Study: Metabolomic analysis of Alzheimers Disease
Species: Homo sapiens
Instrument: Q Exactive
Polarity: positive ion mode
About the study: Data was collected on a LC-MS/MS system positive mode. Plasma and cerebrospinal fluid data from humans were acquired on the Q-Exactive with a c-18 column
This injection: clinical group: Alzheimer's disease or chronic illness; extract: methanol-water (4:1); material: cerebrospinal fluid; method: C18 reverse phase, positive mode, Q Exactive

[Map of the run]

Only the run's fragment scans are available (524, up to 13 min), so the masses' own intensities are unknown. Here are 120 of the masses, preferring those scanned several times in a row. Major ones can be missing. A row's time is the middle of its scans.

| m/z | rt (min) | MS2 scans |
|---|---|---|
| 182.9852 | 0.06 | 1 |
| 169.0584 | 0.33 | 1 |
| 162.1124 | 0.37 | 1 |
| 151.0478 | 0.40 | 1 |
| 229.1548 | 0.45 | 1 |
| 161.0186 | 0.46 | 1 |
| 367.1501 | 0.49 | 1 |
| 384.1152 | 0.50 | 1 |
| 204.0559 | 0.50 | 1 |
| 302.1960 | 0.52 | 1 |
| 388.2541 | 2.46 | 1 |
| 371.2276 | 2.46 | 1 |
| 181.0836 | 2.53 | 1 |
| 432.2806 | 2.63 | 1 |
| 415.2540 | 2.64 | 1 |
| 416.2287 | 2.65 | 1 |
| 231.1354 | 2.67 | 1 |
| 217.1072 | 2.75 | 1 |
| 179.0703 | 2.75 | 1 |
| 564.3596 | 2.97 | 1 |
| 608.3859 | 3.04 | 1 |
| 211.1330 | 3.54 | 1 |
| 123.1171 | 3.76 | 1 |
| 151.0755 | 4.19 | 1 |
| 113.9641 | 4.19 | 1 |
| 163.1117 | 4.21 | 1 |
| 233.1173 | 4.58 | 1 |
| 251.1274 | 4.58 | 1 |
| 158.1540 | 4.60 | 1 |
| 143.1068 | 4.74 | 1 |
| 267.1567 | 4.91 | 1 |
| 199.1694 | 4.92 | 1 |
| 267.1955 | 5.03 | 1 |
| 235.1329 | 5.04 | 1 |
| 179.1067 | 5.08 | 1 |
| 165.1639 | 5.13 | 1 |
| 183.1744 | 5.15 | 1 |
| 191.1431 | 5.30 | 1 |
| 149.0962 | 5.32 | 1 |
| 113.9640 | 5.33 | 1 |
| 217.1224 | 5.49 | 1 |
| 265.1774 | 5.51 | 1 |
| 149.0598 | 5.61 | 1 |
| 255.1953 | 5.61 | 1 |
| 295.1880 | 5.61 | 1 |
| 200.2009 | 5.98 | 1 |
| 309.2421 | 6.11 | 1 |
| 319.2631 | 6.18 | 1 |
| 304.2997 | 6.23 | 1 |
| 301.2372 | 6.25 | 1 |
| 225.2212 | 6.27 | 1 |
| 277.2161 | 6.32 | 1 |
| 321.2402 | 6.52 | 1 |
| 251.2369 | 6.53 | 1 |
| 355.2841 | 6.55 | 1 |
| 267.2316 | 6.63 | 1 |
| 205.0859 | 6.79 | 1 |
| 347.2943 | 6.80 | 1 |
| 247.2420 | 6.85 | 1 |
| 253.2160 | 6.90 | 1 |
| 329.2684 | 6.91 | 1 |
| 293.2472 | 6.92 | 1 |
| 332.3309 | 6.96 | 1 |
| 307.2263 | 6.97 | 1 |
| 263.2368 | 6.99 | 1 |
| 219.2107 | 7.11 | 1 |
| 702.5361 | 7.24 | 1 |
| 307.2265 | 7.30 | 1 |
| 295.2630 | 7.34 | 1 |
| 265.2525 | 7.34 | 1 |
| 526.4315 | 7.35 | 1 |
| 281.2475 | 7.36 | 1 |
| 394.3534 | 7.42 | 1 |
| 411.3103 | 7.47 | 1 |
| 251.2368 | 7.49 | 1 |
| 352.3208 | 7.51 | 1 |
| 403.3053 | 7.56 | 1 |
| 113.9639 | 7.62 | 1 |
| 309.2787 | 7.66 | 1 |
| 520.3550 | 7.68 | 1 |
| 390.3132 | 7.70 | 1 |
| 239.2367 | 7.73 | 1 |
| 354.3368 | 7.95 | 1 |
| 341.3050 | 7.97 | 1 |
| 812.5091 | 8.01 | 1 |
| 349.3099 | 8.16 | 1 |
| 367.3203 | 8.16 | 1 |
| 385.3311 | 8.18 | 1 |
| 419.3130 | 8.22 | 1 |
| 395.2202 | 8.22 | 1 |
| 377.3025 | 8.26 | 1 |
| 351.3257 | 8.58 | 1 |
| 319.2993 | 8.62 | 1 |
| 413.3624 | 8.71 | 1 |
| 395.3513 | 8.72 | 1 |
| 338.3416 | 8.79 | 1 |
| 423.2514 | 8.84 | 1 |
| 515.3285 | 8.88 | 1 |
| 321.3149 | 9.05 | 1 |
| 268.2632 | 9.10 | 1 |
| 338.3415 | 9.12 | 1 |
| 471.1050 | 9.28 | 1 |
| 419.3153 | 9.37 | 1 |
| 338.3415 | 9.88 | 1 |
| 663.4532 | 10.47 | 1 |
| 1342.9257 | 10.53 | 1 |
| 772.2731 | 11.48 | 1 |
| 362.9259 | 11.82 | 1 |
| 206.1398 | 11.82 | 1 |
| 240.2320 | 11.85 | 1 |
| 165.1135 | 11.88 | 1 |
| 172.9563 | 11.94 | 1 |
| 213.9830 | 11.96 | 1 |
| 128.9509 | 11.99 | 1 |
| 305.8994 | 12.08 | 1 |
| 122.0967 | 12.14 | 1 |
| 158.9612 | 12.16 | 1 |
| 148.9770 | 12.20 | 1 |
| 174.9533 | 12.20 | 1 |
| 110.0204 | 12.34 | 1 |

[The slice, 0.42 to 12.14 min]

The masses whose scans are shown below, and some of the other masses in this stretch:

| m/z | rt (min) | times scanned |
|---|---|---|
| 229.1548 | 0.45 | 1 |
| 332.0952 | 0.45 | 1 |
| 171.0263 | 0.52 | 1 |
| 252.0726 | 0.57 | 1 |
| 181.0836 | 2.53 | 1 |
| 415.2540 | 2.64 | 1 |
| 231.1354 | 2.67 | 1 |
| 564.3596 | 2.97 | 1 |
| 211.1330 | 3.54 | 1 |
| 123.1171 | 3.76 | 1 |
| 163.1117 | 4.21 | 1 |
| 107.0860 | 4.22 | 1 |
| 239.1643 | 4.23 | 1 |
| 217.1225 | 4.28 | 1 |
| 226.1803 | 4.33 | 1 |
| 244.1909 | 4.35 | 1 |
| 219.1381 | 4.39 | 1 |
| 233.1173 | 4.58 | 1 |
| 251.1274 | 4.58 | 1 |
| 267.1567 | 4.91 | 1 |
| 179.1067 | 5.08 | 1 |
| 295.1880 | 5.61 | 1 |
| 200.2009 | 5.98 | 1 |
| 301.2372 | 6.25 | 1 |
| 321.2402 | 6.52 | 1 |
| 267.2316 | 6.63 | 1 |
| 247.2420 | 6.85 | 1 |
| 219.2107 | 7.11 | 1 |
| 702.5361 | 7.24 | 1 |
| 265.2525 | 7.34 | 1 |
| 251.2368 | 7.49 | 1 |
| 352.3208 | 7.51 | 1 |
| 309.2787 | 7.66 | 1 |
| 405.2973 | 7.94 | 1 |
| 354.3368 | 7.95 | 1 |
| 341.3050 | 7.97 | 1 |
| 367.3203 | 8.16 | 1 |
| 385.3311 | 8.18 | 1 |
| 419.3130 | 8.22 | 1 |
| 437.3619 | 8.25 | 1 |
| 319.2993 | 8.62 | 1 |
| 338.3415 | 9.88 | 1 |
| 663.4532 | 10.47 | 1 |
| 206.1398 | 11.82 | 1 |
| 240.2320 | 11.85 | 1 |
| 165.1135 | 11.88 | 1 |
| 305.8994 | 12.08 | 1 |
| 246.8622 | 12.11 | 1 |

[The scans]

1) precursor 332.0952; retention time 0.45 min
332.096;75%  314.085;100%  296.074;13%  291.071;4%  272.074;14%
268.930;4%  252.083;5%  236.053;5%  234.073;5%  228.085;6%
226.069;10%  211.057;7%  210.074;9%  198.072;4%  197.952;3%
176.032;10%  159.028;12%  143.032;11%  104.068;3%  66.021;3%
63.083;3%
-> Tentatively N-acetylneuraminate, CC(=O)NC1C(O)CC(O)(C(=O)O)OC1C(O)C(O)CO (C11H19NO9, [M+Na]+).

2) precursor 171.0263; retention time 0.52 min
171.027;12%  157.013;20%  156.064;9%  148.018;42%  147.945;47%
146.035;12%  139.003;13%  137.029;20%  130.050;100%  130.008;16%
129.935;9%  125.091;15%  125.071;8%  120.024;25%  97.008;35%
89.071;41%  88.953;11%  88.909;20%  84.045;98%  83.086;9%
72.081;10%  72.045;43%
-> Unassigned.

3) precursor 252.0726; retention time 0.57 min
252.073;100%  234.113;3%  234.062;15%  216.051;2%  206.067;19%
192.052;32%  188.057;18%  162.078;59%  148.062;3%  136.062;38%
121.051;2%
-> Likely 2-(9H-purin-6-ylamino)butanedioic acid, O=C(O)CC(Nc1ncnc2[nH]cnc12)C(=O)O (C9H9N5O4, [M+H]+). Confidence 0.71. Class: Carboxylic acids and derivatives.
Annotated peaks: 252.073 precursor; 206.067 C8H8N5O2+; 192.052 C7H6N5O2+ from *C(Nc1ncnc2[nH]cnc12)C(=O)O; 188.057 C8H6N5O+; 162.078 C7H8N5+; 148.062 C6H6N5+
Ranked candidates for C9H9N5O4 [M+H]+: 2-(9H-purin-6-ylamino)butanedioic acid, O=C(O)CC(Nc1ncnc2[nH]cnc12)C(=O)O, p=71%; not listed, p=29%

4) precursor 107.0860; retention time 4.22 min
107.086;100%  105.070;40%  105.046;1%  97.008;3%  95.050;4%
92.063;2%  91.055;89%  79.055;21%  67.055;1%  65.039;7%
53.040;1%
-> Ion formula C8H11+; adduct and structure open. Confidence 1.00.
Annotated peaks: 107.086 precursor; 91.055 C7H7+; 79.055 C6H7+; 65.039 C5H5+
Ranked candidates for C8H12O [M+H-H2O]+: 2,5-dimethylcyclohexa-2,4-dien-1-ol, CC1=CC=C(C)C(O)C1, p=7%; 1,5-dimethylcyclohexa-2,4-dien-1-ol, CC1=CC=CC(C)(O)C1, p=6%; 1,4-dimethylcyclohexa-2,4-dien-1-ol, CC1=CCC(C)(O)C=C1, p=5%; not listed, p=82%

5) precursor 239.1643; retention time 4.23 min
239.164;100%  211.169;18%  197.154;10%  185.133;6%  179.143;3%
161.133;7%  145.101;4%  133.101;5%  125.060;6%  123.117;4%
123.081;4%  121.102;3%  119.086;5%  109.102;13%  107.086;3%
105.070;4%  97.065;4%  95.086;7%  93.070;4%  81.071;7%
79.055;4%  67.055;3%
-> Ion formula C14H23O3+; adduct and structure open. Confidence 1.00.
Annotated peaks: 239.164 precursor; 211.169 C13H23O2+; 197.154 C12H21O2+; 185.133 C14H17+; 179.143 C12H19O+; 161.133 C12H17+; 145.101 C11H13+; 133.101 C10H13+; 125.060 C7H9O2+; 123.117 C9H15+; 123.081 C8H11O+; 121.102 C9H13+; 119.086 C9H11+; 109.102 C8H13+; 107.086 C8H11+; 105.070 C8H9+; 97.065 C6H9O+; 95.086 C7H11+; 93.070 C7H9+; 81.071 C6H9+; 79.055 C6H7+; 67.055 C5H7+

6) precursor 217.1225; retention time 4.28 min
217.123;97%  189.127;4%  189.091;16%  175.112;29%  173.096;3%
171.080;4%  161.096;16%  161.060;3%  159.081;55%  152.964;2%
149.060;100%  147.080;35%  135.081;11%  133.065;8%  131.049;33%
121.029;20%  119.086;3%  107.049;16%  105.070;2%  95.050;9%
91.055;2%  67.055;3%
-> Ion formula C14H17O2+; adduct and structure open. Confidence 0.99.
Annotated peaks: 217.123 precursor; 189.091 C12H13O2+; 175.112 C12H15O+; 161.096 C11H13O+; 159.081 C11H11O+; 149.060 C9H9O2+; 147.080 C10H11O+; 135.081 C9H11O+; 133.065 C9H9O+; 131.049 C9H7O+; 121.029 C7H5O2+; 107.049 C7H7O+; 95.050 C6H7O+
Ranked candidates: 1-(4-ethoxyphenyl)hex-5-yn-1-one, C#CCCCC(=O)c1ccc(OCC)cc1 as [M+H]+, p=38%; 1-(4-ethoxyphenyl)hexane-1,5-dione, CCOc1ccc(C(=O)CCCC(C)=O)cc1 as [M+H-H2O]+, p=5%; CCOc1ccc(C#CCCC(C)=O)cc1 as [M+H]+ (in silico), p=3%; not listed, p=54%

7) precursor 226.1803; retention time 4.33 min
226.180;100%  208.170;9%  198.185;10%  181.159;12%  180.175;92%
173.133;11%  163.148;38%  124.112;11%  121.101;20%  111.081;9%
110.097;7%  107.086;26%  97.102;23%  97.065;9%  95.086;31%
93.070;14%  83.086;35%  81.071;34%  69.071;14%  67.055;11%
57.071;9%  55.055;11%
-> Ion formula C13H24NO2+; adduct and structure open. Confidence 1.00.
Annotated peaks: 226.180 precursor; 208.170 C13H22NO+; 198.185 C12H24NO+; 181.159 C12H21O+; 180.175 C12H22N+; 173.133 C13H17+; 163.148 C12H19+; 124.112 C8H14N+; 121.101 C9H13+; 111.081 C7H11O+; 110.097 C7H12N+; 107.086 C8H11+; 97.102 C7H13+; 97.065 C6H9O+; 95.086 C7H11+; 93.070 C7H9+; 83.086 C6H11+; 81.071 C6H9+; 69.071 C5H9+; 67.055 C5H7+; 57.071 C4H9+; 55.055 C4H7+
Ranked candidates: 13-amino-13-oxotridecanoic acid, NC(=O)CCCCCCCCCCCC(=O)O as [M+H-H2O]+ (in silico), p=9%; azacyclotetradecane-2,14-dione, O=C1CCCCCCCCCCCC(=O)N1 as [M+H]+, p=3%; 12-(methylamino)-12-oxododecanoic acid, CNC(=O)CCCCCCCCCCC(=O)O as [M+H-H2O]+, p=3%; not listed, p=85%

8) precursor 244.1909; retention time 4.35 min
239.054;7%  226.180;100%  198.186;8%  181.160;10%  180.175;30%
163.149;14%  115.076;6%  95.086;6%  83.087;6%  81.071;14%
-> C13H26NO3+; most likely C13H25NO3 as [M+H]+. No structure assigned. Confidence 0.95.
Annotated peaks: 226.180 C13H24NO2+; 198.186 C12H24NO+; 181.160 C12H21O+; 180.175 C12H22N+; 163.149 C12H19+; 115.076 C6H11O2+; 95.086 C7H11+; 83.087 C6H11+; 81.071 C6H9+
Ranked candidates for C13H25NO3 [M+H]+: 13-amino-13-oxotridecanoic acid, NC(=O)CCCCCCCCCCCC(=O)O (in silico), p=21%; not listed, p=79%

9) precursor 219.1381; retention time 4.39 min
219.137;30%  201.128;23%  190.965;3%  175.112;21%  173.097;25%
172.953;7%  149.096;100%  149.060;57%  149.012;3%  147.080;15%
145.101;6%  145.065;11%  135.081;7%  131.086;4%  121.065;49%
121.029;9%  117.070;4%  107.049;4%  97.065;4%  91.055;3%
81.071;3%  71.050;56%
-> Ion formula C14H19O2+; adduct and structure open. Confidence 0.99.
Annotated peaks: 219.137 precursor; 201.128 C14H17O+; 175.112 C12H15O+; 173.097 C12H13O+; 149.096 C10H13O+; 149.060 C9H9O2+; 147.080 C10H11O+; 145.101 C11H13+; 145.065 C10H9O+; 135.081 C9H11O+; 121.065 C8H9O+; 121.029 C7H5O2+; 97.065 C6H9O+; 71.050 C4H7O+

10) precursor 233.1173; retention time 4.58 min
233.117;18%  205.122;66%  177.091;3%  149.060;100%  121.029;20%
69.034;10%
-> Ion formula C14H17O3+; adduct and structure open. Confidence 1.00. Class: Organooxygen compounds.
Annotated peaks: 233.117 precursor; 205.122 C13H17O2+; 149.060 C9H9O2+; 121.029 C7H5O2+; 69.034 C4H5O+

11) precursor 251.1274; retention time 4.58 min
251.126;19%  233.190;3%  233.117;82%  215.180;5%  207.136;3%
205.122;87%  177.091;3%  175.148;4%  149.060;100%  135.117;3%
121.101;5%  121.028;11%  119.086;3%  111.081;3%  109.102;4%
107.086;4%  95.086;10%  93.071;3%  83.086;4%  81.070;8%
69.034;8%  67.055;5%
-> C14H19O4+; most likely C14H18O4 as [M+H]+. No structure assigned. Confidence 0.97. Class: Organooxygen compounds.
Annotated peaks: 233.117 C14H17O3+; 205.122 C13H17O2+; 149.060 C9H9O2+; 121.101 C9H13+; 121.028 C7H5O2+; 109.102 C8H13+; 107.086 C8H11+; 95.086 C7H11+; 81.070 C6H9+; 69.034 C4H5O+; 67.055 C5H7+
Ranked candidates for C14H18O4 [M+H]+: 5-(4-ethoxyphenyl)-3-methyl-5-oxopentanoic acid, CCOc1ccc(C(=O)CC(C)CC(=O)O)cc1, p=22%; 6-(4-ethoxyphenyl)-6-oxohexanoic acid, CCOc1ccc(C(=O)CCCCC(=O)O)cc1, p=17%; not listed, p=61%

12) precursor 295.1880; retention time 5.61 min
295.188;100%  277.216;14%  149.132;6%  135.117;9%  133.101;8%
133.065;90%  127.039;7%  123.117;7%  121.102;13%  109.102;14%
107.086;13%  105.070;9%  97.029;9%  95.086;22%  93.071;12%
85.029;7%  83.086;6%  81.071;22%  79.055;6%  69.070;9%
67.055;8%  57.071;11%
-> Best ion formula, uncertain: C15H28NaO4+. Confidence 0.56.
Annotated peaks: 295.188 precursor; 149.132 C11H17+; 135.117 C10H15+; 133.101 C10H13+; 133.065 C9H9O+; 127.039 C6H7O3+; 123.117 C9H15+; 121.102 C9H13+; 109.102 C8H13+; 107.086 C8H11+; 105.070 C8H9+; 97.029 C5H5O2+; 95.086 C7H11+; 93.071 C7H9+; 85.029 C4H5O2+; 83.086 C6H11+; 81.071 C6H9+; 79.055 C6H7+; 69.070 C5H9+; 67.055 C5H7+; 57.071 C4H9+

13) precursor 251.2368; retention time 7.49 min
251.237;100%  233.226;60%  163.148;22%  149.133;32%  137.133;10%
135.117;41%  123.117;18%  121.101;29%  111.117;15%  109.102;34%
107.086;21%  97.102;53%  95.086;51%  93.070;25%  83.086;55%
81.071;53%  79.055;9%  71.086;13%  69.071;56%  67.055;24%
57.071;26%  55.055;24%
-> Ion formula C17H31O+; adduct and structure open. Confidence 1.00.
Annotated peaks: 251.237 precursor; 163.148 C12H19+; 149.133 C11H17+; 137.133 C10H17+; 135.117 C10H15+; 123.117 C9H15+; 121.101 C9H13+; 111.117 C8H15+; 109.102 C8H13+; 107.086 C8H11+; 97.102 C7H13+; 95.086 C7H11+; 93.070 C7H9+; 83.086 C6H11+; 81.071 C6H9+; 79.055 C6H7+; 71.086 C5H11+; 69.071 C5H9+; 67.055 C5H7+; 57.071 C4H9+; 55.055 C4H7+

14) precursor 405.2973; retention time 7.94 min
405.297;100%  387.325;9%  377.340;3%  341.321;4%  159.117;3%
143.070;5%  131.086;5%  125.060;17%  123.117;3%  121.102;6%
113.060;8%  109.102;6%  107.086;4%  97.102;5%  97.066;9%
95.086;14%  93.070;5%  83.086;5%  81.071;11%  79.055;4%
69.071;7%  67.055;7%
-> Low-mass fragments fit 159.117 C12H15+, 131.086 C10H11+, 125.060 C7H9O2+, 123.117 C9H15+, 121.102 C9H13+, 113.060 C6H9O2+, 109.102 C8H13+, 107.086 C8H11+, 97.102 C7H13+, 97.066 C6H9O+, 95.086 C7H11+, 93.070 C7H9+, 83.086 C6H11+, 81.071 C6H9+, 79.055 C6H7+, 69.071 C5H9+, 67.055 C5H7+. Candidate ion formulas, none certain: C23H42NaO4+ 0.13.

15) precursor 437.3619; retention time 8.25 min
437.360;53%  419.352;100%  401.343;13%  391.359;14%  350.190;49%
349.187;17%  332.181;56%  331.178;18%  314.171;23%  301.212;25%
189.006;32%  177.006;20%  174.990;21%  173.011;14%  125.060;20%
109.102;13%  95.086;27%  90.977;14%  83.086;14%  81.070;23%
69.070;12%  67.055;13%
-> Neutral losses: 2 H2O to 401.343, CH2O2 to 391.359. Low-mass fragments fit 125.060 C7H9O2+, 109.102 C8H13+, 95.086 C7H11+, 83.086 C6H11+, 81.070 C6H9+, 69.070 C5H9+, 67.055 C5H7+.

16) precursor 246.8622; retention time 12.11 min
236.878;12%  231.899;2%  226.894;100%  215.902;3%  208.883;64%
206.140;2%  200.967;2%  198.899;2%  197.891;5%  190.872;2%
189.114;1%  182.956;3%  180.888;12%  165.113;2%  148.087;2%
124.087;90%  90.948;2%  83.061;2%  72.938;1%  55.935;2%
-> Likely inorganic or metal-containing ion. Confidence 0.80.

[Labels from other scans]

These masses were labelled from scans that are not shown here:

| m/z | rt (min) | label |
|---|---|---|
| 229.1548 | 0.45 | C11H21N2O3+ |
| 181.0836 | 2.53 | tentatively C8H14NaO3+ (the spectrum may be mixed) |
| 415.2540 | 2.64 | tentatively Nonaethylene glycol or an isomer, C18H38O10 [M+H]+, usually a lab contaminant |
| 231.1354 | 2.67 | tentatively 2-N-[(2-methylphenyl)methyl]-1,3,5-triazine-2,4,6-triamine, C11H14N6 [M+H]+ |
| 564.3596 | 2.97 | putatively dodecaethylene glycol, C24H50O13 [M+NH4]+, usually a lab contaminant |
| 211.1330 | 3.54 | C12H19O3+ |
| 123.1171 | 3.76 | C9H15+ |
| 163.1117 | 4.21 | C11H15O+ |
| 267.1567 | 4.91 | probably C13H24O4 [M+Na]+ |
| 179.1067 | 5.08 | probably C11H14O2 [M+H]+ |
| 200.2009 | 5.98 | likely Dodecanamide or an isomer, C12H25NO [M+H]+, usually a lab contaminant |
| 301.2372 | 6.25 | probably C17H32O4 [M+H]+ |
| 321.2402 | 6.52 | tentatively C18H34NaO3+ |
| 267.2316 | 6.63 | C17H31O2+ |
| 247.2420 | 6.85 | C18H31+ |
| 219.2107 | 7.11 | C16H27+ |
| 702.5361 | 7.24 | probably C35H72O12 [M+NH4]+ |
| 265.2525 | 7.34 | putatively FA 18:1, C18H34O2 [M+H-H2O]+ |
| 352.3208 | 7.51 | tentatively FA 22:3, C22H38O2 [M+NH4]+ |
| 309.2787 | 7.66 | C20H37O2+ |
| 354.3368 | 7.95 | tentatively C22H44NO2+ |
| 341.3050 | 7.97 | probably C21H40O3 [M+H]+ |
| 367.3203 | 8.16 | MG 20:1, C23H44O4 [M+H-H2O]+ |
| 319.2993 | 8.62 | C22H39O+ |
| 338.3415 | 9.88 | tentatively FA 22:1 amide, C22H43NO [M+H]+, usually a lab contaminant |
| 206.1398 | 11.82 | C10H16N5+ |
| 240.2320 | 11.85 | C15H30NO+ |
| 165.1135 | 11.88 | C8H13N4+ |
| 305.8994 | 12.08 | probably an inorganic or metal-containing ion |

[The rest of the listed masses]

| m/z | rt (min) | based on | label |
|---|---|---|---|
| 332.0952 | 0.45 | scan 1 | tentatively N-acetylneuraminate, C11H19NO9 [M+Na]+ |
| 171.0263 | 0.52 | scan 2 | unknown |
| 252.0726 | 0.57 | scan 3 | likely 2-(9H-purin-6-ylamino)butanedioic acid, C9H9N5O4 [M+H]+ |
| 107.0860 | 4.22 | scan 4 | C8H11+ |
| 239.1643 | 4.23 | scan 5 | C14H23O3+ |
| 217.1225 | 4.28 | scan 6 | C14H17O2+ |
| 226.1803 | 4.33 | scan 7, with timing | probably [M+H-H2O]+ of the molecule that gives 244.1909 (C13H25NO3) |
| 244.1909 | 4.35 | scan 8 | probably C13H25NO3 [M+H]+ |
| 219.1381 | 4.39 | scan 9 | C14H19O2+ |
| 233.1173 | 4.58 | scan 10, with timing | probably [M+H-H2O]+ of the molecule that gives 251.1274 (C14H18O4) |
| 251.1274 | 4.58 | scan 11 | probably C14H18O4 [M+H]+ |
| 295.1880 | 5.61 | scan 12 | tentatively C15H28NaO4+ |
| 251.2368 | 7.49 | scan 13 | C17H31O+ |
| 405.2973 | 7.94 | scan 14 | unknown |
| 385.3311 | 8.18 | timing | probably [M+H]+ of the molecule that gives 367.3203 (MG 20:1) |
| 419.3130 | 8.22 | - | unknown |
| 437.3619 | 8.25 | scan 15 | unknown |
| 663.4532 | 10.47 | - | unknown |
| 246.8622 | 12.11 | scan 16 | probably an inorganic or metal-containing ion |

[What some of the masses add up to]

- At 4.35 min, 2 masses probably come from one molecule, C13H25NO3: 244.1909 [M+H]+ and 226.1803 [M+H-H2O]+.
- At 4.58 min, 2 masses probably come from one molecule, C14H18O4: 251.1274 [M+H]+ and 233.1173 [M+H-H2O]+.
- At 8.16 min, 2 masses probably come from one molecule, MG 20:1 (C23H44O4): 367.3203 [M+H-H2O]+ and 385.3311 [M+H]+.